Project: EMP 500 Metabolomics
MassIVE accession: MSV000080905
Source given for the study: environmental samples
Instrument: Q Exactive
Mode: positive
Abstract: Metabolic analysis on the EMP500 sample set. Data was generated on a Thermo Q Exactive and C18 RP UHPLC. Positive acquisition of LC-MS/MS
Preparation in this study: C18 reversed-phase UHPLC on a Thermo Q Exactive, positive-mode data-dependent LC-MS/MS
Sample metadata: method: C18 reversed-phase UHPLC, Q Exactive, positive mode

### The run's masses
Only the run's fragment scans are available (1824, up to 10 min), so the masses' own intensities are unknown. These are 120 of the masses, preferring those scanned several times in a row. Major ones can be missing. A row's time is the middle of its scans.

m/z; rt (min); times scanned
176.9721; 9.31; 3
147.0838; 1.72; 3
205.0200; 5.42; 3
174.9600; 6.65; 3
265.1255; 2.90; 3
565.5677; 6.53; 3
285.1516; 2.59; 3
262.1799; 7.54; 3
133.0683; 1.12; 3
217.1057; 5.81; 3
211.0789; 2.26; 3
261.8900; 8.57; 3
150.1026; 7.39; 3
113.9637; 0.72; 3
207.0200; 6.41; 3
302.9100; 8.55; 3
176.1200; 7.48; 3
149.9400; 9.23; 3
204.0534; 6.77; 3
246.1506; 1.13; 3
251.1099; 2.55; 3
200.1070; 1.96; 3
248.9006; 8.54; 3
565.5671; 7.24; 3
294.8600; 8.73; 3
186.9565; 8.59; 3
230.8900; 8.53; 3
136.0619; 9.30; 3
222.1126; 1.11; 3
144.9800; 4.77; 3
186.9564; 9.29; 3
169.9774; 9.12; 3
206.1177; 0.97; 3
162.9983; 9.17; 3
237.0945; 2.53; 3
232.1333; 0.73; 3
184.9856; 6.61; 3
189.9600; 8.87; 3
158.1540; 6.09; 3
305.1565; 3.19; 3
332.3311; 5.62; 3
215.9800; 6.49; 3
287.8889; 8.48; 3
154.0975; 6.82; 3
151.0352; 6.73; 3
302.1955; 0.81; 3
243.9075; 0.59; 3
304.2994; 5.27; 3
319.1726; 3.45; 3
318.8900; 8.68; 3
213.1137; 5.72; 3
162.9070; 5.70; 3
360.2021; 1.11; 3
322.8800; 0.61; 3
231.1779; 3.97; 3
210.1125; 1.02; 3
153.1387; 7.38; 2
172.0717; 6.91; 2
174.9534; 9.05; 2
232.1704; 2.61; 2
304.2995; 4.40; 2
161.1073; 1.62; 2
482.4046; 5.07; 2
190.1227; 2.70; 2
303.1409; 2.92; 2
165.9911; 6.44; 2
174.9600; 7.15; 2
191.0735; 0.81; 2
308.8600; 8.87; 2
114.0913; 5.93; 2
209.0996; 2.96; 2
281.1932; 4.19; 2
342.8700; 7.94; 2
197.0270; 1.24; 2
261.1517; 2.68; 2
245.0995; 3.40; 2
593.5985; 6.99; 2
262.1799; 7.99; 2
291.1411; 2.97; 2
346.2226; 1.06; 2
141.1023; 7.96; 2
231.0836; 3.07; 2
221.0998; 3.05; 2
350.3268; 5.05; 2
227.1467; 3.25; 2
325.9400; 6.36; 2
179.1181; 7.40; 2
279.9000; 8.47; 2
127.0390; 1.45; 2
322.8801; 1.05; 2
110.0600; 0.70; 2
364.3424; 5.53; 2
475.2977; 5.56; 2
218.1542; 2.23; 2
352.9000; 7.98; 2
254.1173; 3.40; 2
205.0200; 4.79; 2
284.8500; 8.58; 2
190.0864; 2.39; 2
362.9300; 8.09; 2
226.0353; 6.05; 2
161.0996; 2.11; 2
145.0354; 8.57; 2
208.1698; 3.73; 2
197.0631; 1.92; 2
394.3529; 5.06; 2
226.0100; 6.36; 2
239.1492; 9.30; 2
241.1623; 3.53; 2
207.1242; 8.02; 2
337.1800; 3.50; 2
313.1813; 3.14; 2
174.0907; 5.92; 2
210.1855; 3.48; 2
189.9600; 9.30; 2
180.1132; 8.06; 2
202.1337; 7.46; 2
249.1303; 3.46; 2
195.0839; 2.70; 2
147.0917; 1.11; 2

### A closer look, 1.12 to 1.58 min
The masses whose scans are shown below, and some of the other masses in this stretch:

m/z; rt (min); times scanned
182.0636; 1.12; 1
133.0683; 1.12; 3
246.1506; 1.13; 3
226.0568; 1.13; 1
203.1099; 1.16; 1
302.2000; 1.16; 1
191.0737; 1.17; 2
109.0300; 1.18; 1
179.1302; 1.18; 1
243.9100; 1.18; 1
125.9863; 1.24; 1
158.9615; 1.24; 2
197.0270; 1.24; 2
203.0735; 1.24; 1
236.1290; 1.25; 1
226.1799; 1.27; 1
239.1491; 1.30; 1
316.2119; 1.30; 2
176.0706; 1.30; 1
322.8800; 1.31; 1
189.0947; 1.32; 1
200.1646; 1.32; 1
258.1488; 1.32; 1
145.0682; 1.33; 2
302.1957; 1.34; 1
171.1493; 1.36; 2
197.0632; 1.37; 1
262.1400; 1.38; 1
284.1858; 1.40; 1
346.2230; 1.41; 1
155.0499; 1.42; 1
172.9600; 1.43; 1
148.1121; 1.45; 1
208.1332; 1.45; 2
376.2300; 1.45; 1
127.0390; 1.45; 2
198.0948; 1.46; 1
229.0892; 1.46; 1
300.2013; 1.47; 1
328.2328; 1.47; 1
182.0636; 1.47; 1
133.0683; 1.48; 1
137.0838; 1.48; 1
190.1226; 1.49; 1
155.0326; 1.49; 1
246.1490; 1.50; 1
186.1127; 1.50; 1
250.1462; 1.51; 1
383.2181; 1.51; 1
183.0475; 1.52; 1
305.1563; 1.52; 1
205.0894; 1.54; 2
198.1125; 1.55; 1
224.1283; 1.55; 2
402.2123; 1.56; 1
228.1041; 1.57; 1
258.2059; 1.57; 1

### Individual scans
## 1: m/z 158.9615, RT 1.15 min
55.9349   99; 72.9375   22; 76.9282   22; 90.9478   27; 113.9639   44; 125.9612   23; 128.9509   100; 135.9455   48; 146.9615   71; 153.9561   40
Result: Likely salt cluster ion.

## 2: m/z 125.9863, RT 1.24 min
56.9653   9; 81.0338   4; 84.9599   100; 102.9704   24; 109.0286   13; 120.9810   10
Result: Reads as calcium adduct ion (CaC3H4NO2+).

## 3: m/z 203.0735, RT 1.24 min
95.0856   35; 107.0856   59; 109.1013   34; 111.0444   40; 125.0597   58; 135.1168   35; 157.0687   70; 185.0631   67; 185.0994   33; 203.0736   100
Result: Likely formula C9H14O3S ([M+H]+, ion C9H15O3S+).
Fragment ions:
- 95.0856: C7H11+
- 107.0856: C8H11+ loss of CH4O3S
- 109.1013: C8H13+ loss of CH2O3S
- 111.0444: C6H7O2+ loss of C3H8OS
- 125.0597: C7H9O2+ loss of C2H6OS
- 157.0687: C8H13OS+ loss of CH2O2
- 185.0631: C9H13O2S+ loss of H2O
- 203.0736: C9H15O3S+ precursor

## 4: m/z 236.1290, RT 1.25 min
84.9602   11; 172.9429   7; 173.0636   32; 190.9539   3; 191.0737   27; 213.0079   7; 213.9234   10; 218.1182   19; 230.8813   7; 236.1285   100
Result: Tentative composition C13H18NO3+. A better scan would help confirm this.

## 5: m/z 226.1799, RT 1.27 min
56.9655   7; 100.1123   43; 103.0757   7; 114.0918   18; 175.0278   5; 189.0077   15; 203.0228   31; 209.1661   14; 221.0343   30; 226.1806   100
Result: Tentative composition C13H24NO2+. A better scan would help confirm this.

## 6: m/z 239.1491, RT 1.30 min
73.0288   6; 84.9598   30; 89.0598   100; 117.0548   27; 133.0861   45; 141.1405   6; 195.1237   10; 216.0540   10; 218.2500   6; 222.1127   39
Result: [M+H]+ of C10H22O6; best candidate, uncertain: pentaethylene glycol, OCCOCCOCCOCCOCCO.
Structure candidates for C10H22O6 [M+H]+, most likely first:
- pentaethylene glycol, OCCOCCOCCOCCOCCO (57%)
- not listed (43%)
Fragment ions:
- 73.0288: C3H5O2+
- 89.0598: C4H9O2+
- 117.0548: C5H9O3+
- 133.0861: C6H13O3+
- 195.1237: C8H19O5+ loss of C2H4O

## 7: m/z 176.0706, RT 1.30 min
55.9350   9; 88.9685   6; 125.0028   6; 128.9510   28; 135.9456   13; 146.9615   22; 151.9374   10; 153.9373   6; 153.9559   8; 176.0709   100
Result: Tentative composition C10H10NO2+.

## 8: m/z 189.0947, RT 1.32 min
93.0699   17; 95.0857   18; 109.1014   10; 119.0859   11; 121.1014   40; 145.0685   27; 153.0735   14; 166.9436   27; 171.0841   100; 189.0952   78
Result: Tentative composition C9H17O2S+.
Fragment ions:
- 93.0699: C7H9+
- 95.0857: C7H11+ loss of C2H6O2S
- 109.1014: C8H13+ loss of CH4O2S
- 119.0859: C9H11+
- 121.1014: C9H13+
- 145.0685: C7H13OS+ loss of C2H4O
- 153.0735: C9H13S+ loss of 2 H2O
- 171.0841: C9H15OS+ loss of H2O
- 189.0952: C9H17O2S+ precursor

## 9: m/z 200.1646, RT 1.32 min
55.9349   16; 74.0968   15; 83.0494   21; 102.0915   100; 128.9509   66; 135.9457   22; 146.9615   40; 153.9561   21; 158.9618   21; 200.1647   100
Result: The ion is C11H22NO2+.

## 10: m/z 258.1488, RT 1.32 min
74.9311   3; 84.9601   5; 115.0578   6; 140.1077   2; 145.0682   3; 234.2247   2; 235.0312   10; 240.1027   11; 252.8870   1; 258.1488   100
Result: Tentative composition C16H20NO2+. A better scan would help confirm this.

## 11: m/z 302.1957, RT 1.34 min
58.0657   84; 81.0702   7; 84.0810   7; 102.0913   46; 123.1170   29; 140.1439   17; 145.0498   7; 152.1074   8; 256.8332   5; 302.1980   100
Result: Likely formula C15H27NO5 ([M+H]+, ion C15H28NO5+).
Structure candidates for C15H27NO5 [M+H]+, most likely first:
- CC1(C)CC(OC(=O)CCC(=O)OCCO)CC(C)(C)N1 (45%)
- CC1(C)CC(OCCOC(=O)CCC(=O)O)CC(C)(C)N1 (in silico) (3%)
- not listed (52%)
Fragment ions:
- 58.0657: C3H8N+
- 81.0702: C6H9+
- 84.0810: C5H10N+
- 102.0913: C5H12NO+
- 123.1170: C9H15+
- 140.1439: C9H18N+
- 145.0498: C6H9O4+
- 152.1074: C9H14NO+
- 302.1980: C15H28NO5+ precursor

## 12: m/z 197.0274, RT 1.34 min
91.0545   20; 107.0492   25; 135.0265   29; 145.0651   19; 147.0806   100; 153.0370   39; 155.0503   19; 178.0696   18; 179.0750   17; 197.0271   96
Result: Precursor loses CO2 to 153.0370. By mass alone: 91.0545 C7H7+.

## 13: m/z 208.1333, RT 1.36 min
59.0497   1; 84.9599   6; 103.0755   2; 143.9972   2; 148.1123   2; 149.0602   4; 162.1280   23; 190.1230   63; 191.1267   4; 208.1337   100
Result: Tentative composition C12H18NO2+.
Fragment ions:
- 149.0602: C9H9O2+ loss of C3H9N
- 162.1280: C11H16N+ loss of CH2O2
- 190.1230: C12H16NO+ loss of H2O
- 208.1337: C12H18NO2+ precursor

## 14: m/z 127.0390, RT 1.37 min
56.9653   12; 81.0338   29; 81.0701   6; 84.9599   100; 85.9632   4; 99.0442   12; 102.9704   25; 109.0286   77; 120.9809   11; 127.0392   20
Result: The ion is C6H7O3+. Much of the strong signal is not assigned to this ion.

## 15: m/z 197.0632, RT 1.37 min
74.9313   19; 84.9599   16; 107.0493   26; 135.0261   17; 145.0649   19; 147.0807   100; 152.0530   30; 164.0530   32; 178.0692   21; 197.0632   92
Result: Tentative composition C10H13O2S+.
Fragment ions:
- 107.0493: C7H7O+ loss of C3H6OS
- 135.0261: C8H7S+ loss of C2H6O2
- 145.0649: C10H9O+
- 147.0807: C10H11O+ loss of H2OS
- 197.0632: C10H13O2S+ precursor

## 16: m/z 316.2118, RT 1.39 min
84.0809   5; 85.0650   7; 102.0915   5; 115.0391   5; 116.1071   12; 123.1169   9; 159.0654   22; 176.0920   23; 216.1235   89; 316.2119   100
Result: [M+H]+ of C16H29NO5; best candidate, uncertain: COC(=O)CCC(=O)OCCN1C(C)(C)CC(O)CC1(C)C.
Structure candidates for C16H29NO5 [M+H]+, most likely first:
- COC(=O)CCC(=O)OCCN1C(C)(C)CC(O)CC1(C)C (65%)
- C=C(CC(=O)OC)OOCCN1C(C)(C)CC(O)CC1(C)C (6%)
- COC(=O)CCC(=O)OCCN1C(C)(C)CCC(O)C1(C)C (3%)
- not listed (26%)
Fragment ions:
- 84.0809: C5H10N+
- 85.0650: C5H9O+
- 102.0915: C5H12NO+
- 115.0391: C5H7O3+
- 116.1071: C6H14NO+
- 123.1169: C9H15+
- 159.0654: C7H11O4+
- 176.0920: C7H14NO4+
- 216.1235: C10H18NO4+
- 316.2119: C16H30NO5+ precursor

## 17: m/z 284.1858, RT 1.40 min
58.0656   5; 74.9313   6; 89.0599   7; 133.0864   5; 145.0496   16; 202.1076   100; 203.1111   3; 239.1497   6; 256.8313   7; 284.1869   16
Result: Tentative composition C15H26NO4+.
Fragment ions:
- 58.0656: C3H8N+
- 145.0496: C6H9O4+
- 202.1076: C9H16NO4+ loss of C6H10
- 284.1869: C15H26NO4+ precursor

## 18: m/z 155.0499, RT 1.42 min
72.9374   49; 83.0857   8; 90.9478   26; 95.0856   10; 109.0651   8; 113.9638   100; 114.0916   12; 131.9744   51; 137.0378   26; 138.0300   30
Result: Tentative composition C6H12NaOS+. This ion alone may not settle the call. Much of the strong signal is not assigned to this ion.

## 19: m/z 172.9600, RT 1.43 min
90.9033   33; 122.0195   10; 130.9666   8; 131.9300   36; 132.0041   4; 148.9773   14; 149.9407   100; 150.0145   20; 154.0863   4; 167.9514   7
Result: Likely inorganic or metal-containing ion.

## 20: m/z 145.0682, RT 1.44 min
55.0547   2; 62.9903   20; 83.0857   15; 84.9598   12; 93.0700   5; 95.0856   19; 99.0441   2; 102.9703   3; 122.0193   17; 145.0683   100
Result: The ion is C7H13OS+.
Fragment ions:
- 55.0547: C4H7+ loss of C3H6OS
- 62.9903: CH3OS+ loss of C6H10
- 83.0857: C6H11+ loss of CH2OS
- 93.0700: C7H9+
- 95.0856: C7H11+ loss of H2OS
- 145.0683: C7H13OS+ precursor

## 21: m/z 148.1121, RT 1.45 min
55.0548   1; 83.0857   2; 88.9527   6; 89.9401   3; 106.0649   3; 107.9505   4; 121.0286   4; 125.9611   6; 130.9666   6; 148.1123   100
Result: Tentative composition C10H14N+. May be an in-source fragment.

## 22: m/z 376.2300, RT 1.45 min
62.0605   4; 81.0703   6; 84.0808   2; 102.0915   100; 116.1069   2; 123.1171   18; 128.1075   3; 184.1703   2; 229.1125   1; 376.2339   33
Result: Candidate ion formulas, none certain: C16H35NNaO7+, score 0.52; C22H34NO2S+, score 0.48. Top candidate: [M+Na]+ of C16H35NO7. Assuming C16H35NNaO7+: assigned ions: 123.1171 C9H15+, 102.0915 C5H12NO+, 81.0703 C6H9+.

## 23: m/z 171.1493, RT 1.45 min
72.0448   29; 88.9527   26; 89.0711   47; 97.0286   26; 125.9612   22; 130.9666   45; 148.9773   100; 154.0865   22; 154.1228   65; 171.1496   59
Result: Likely formula C9H18N2O ([M+H]+, ion C9H19N2O+). Much of the strong signal is not assigned to this ion.

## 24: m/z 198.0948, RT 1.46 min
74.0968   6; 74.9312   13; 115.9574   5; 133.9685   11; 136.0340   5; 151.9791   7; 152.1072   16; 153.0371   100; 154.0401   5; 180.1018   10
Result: Tentative composition C10H16NOS+.
Fragment ions:
- 74.0968: C4H12N+
- 152.1072: C9H14NO+ loss of CH2S
- 153.0371: C8H9OS+ loss of C2H7N

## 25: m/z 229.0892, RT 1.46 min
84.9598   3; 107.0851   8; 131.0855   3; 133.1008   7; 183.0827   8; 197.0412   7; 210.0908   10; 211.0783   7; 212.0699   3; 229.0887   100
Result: Precursor loses H2O to 211.0783, CH2O2 to 183.0827. By mass alone: 133.1008 C10H13+, 107.0851 C8H11+.

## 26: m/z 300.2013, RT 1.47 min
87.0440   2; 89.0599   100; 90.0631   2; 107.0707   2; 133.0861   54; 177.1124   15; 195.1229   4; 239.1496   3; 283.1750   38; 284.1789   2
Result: C12H26O7, seen as [M+NH4]+; assigned to Hexaethylene glycol, OCCOCCOCCOCCOCCOCCO.
Structure candidates for C12H26O7 [M+NH4]+, most likely first:
- Hexaethylene glycol, OCCOCCOCCOCCOCCOCCO (95%)
- not listed (5%)
Fragment ions:
- 89.0599: C4H9O2+
- 133.0861: C6H13O3+
- 283.1750: C12H27O7+ loss of NH3

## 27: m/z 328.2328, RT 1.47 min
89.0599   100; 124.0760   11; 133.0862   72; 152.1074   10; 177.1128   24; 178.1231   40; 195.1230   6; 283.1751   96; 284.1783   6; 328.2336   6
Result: Tentative composition C14H34NO7+. Class: Organooxygen compounds.
Fragment ions:
- 89.0599: C4H9O2+
- 133.0862: C6H13O3+
- 152.1074: C9H14NO+
- 177.1128: C8H17O4+
- 178.1231: C11H16NO+
- 195.1230: C8H19O5+
- 283.1751: C12H27O7+ loss of C2H7N
- 328.2336: C14H34NO7+ precursor

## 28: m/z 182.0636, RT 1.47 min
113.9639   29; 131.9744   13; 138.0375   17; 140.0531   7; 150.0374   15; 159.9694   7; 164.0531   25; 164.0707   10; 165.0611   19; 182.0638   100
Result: Precursor loses H2O to 164.0531, CH4O to 150.0374, C2H2O to 140.0531.

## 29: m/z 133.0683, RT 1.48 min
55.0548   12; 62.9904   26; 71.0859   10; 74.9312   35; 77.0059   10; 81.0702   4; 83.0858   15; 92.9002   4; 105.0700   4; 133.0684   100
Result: Tentative composition C6H13OS+.
Structure candidates for C6H12OS [M+H]+, most likely first:
- 1-sulfinylhexane, CCCCCC=S=O (17%)
- 3-methyl-1-sulfinylpentane, CCC(C)CC=S=O (4%)
- not listed (79%)
Fragment ions:
- 55.0548: C4H7+ loss of C2H6OS
- 62.9904: CH3OS+ loss of C5H10
- 71.0859: C5H11+ loss of CH2OS
- 77.0059: C2H5OS+ loss of C4H8
- 81.0702: C6H9+
- 83.0858: C6H11+ loss of H2OS
- 133.0684: C6H13OS+ precursor

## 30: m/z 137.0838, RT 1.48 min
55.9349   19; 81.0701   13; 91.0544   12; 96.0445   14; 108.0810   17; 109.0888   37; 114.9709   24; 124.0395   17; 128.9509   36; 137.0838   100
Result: Precursor loses CO to 109.0888. By mass alone: 108.0810 C7H10N+, 91.0544 C7H7+, 81.0701 C6H9+.

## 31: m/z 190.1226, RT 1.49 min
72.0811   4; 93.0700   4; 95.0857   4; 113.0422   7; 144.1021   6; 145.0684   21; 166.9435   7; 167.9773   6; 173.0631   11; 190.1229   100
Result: The ion is C12H16NO+. A better scan would help confirm this.

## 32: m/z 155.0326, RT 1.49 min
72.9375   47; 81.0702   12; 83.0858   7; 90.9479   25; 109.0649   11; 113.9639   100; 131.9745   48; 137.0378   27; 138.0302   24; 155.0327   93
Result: No annotation.

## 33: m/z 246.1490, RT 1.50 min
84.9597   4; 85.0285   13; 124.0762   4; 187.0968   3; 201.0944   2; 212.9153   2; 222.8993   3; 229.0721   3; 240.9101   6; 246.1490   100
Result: Tentative composition C15H20NO2+.

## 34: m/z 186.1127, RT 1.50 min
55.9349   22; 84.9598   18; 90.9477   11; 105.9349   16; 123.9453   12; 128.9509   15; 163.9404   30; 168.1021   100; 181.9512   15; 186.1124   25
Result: Likely formula C9H15NO3 ([M+H]+, ion C9H16NO3+).

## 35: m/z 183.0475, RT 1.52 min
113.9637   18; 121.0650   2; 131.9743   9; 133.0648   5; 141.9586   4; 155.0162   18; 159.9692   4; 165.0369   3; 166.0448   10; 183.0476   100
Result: Precursor loses H2O to 165.0369, C2H4 to 155.0162.

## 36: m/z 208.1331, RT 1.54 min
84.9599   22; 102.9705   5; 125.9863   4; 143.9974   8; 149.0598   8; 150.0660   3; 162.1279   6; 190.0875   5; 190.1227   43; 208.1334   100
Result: The ion is C12H18NO2+. A better scan would help confirm this.
Fragment ions:
- 149.0598: C9H9O2+ loss of C3H9N
- 162.1279: C11H16N+ loss of CH2O2
- 190.1227: C12H16NO+ loss of H2O
- 208.1334: C12H18NO2+ precursor

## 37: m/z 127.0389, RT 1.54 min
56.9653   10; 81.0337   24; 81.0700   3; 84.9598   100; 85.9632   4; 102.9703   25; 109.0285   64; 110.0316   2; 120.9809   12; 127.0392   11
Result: The ion is C6H7O3+. May be an in-source fragment. Much of the strong signal is not assigned to this ion.

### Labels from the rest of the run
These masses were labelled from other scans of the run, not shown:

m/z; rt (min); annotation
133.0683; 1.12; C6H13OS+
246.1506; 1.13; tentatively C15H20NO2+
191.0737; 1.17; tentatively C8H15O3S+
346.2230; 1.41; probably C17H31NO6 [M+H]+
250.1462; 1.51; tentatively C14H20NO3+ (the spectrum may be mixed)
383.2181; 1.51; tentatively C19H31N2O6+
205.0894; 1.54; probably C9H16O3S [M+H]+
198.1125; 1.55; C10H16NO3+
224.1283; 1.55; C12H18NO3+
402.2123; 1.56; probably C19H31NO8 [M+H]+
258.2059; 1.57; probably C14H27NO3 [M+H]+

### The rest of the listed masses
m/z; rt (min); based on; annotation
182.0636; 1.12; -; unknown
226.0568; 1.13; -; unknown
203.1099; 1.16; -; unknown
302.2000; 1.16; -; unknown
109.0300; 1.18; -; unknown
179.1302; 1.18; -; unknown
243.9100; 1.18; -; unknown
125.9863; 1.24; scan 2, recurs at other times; probably a calcium adduct ion (perhaps background, or a peak's tail)
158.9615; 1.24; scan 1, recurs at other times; probably a salt cluster ion (perhaps background, or a peak's tail)
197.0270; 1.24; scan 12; unknown
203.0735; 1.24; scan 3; probably C9H14O3S [M+H]+
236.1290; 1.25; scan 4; tentatively C13H18NO3+
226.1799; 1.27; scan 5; tentatively C13H24NO2+
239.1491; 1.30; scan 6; tentatively pentaethylene glycol, C10H22O6 [M+H]+, usually a lab contaminant
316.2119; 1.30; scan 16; tentatively COC(=O)CCC(=O)OCCN1C(C)(C)CC(O)CC1(C)C, C16H29NO5 [M+H]+, usually a lab contaminant
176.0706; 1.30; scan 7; tentatively C10H10NO2+
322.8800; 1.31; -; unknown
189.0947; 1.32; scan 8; tentatively C9H17O2S+
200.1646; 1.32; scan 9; probably C11H22NO2+
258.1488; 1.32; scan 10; tentatively C16H20NO2+
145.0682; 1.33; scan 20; C7H13OS+
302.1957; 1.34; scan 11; probably C15H27NO5 [M+H]+
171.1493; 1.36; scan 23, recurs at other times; probably C9H18N2O [M+H]+ (the spectrum may be mixed) (perhaps background, or a peak's tail)
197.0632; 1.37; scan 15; tentatively C10H13O2S+
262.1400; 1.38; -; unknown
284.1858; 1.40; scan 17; tentatively C15H26NO4+
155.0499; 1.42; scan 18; tentatively C6H12NaOS+ (the spectrum may be mixed)
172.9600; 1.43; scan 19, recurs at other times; probably an inorganic or metal-containing ion (perhaps background, or a peak's tail)
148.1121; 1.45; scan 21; tentatively C10H14N+
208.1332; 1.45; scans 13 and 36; tentatively C12H18NO2+
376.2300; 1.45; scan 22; unknown
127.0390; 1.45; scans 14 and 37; probably C6H7O3+ (the spectrum may be mixed)
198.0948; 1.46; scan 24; tentatively C10H16NOS+
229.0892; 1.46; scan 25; unknown
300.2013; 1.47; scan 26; Hexaethylene glycol, C12H26O7 [M+NH4]+, usually a lab contaminant
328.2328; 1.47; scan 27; tentatively C14H34NO7+, in a PEG-type series, so probably a contaminant
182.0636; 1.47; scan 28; unknown
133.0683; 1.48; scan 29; tentatively C6H13OS+
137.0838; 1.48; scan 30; unknown
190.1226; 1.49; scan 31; probably C12H16NO+
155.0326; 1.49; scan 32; unknown
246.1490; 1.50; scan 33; tentatively C15H20NO2+
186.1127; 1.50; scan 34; probably C9H15NO3 [M+H]+
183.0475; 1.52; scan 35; unknown
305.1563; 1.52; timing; probably [M+Na]+ of the molecule that gives 300.2013 (Hexaethylene glycol), usually a lab contaminant
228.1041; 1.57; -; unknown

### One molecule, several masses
- At 1.47 min, 2 masses probably come from one molecule, Hexaethylene glycol (C12H26O7), usually a lab contaminant: 300.2013 [M+NH4]+ and 305.1563 [M+Na]+.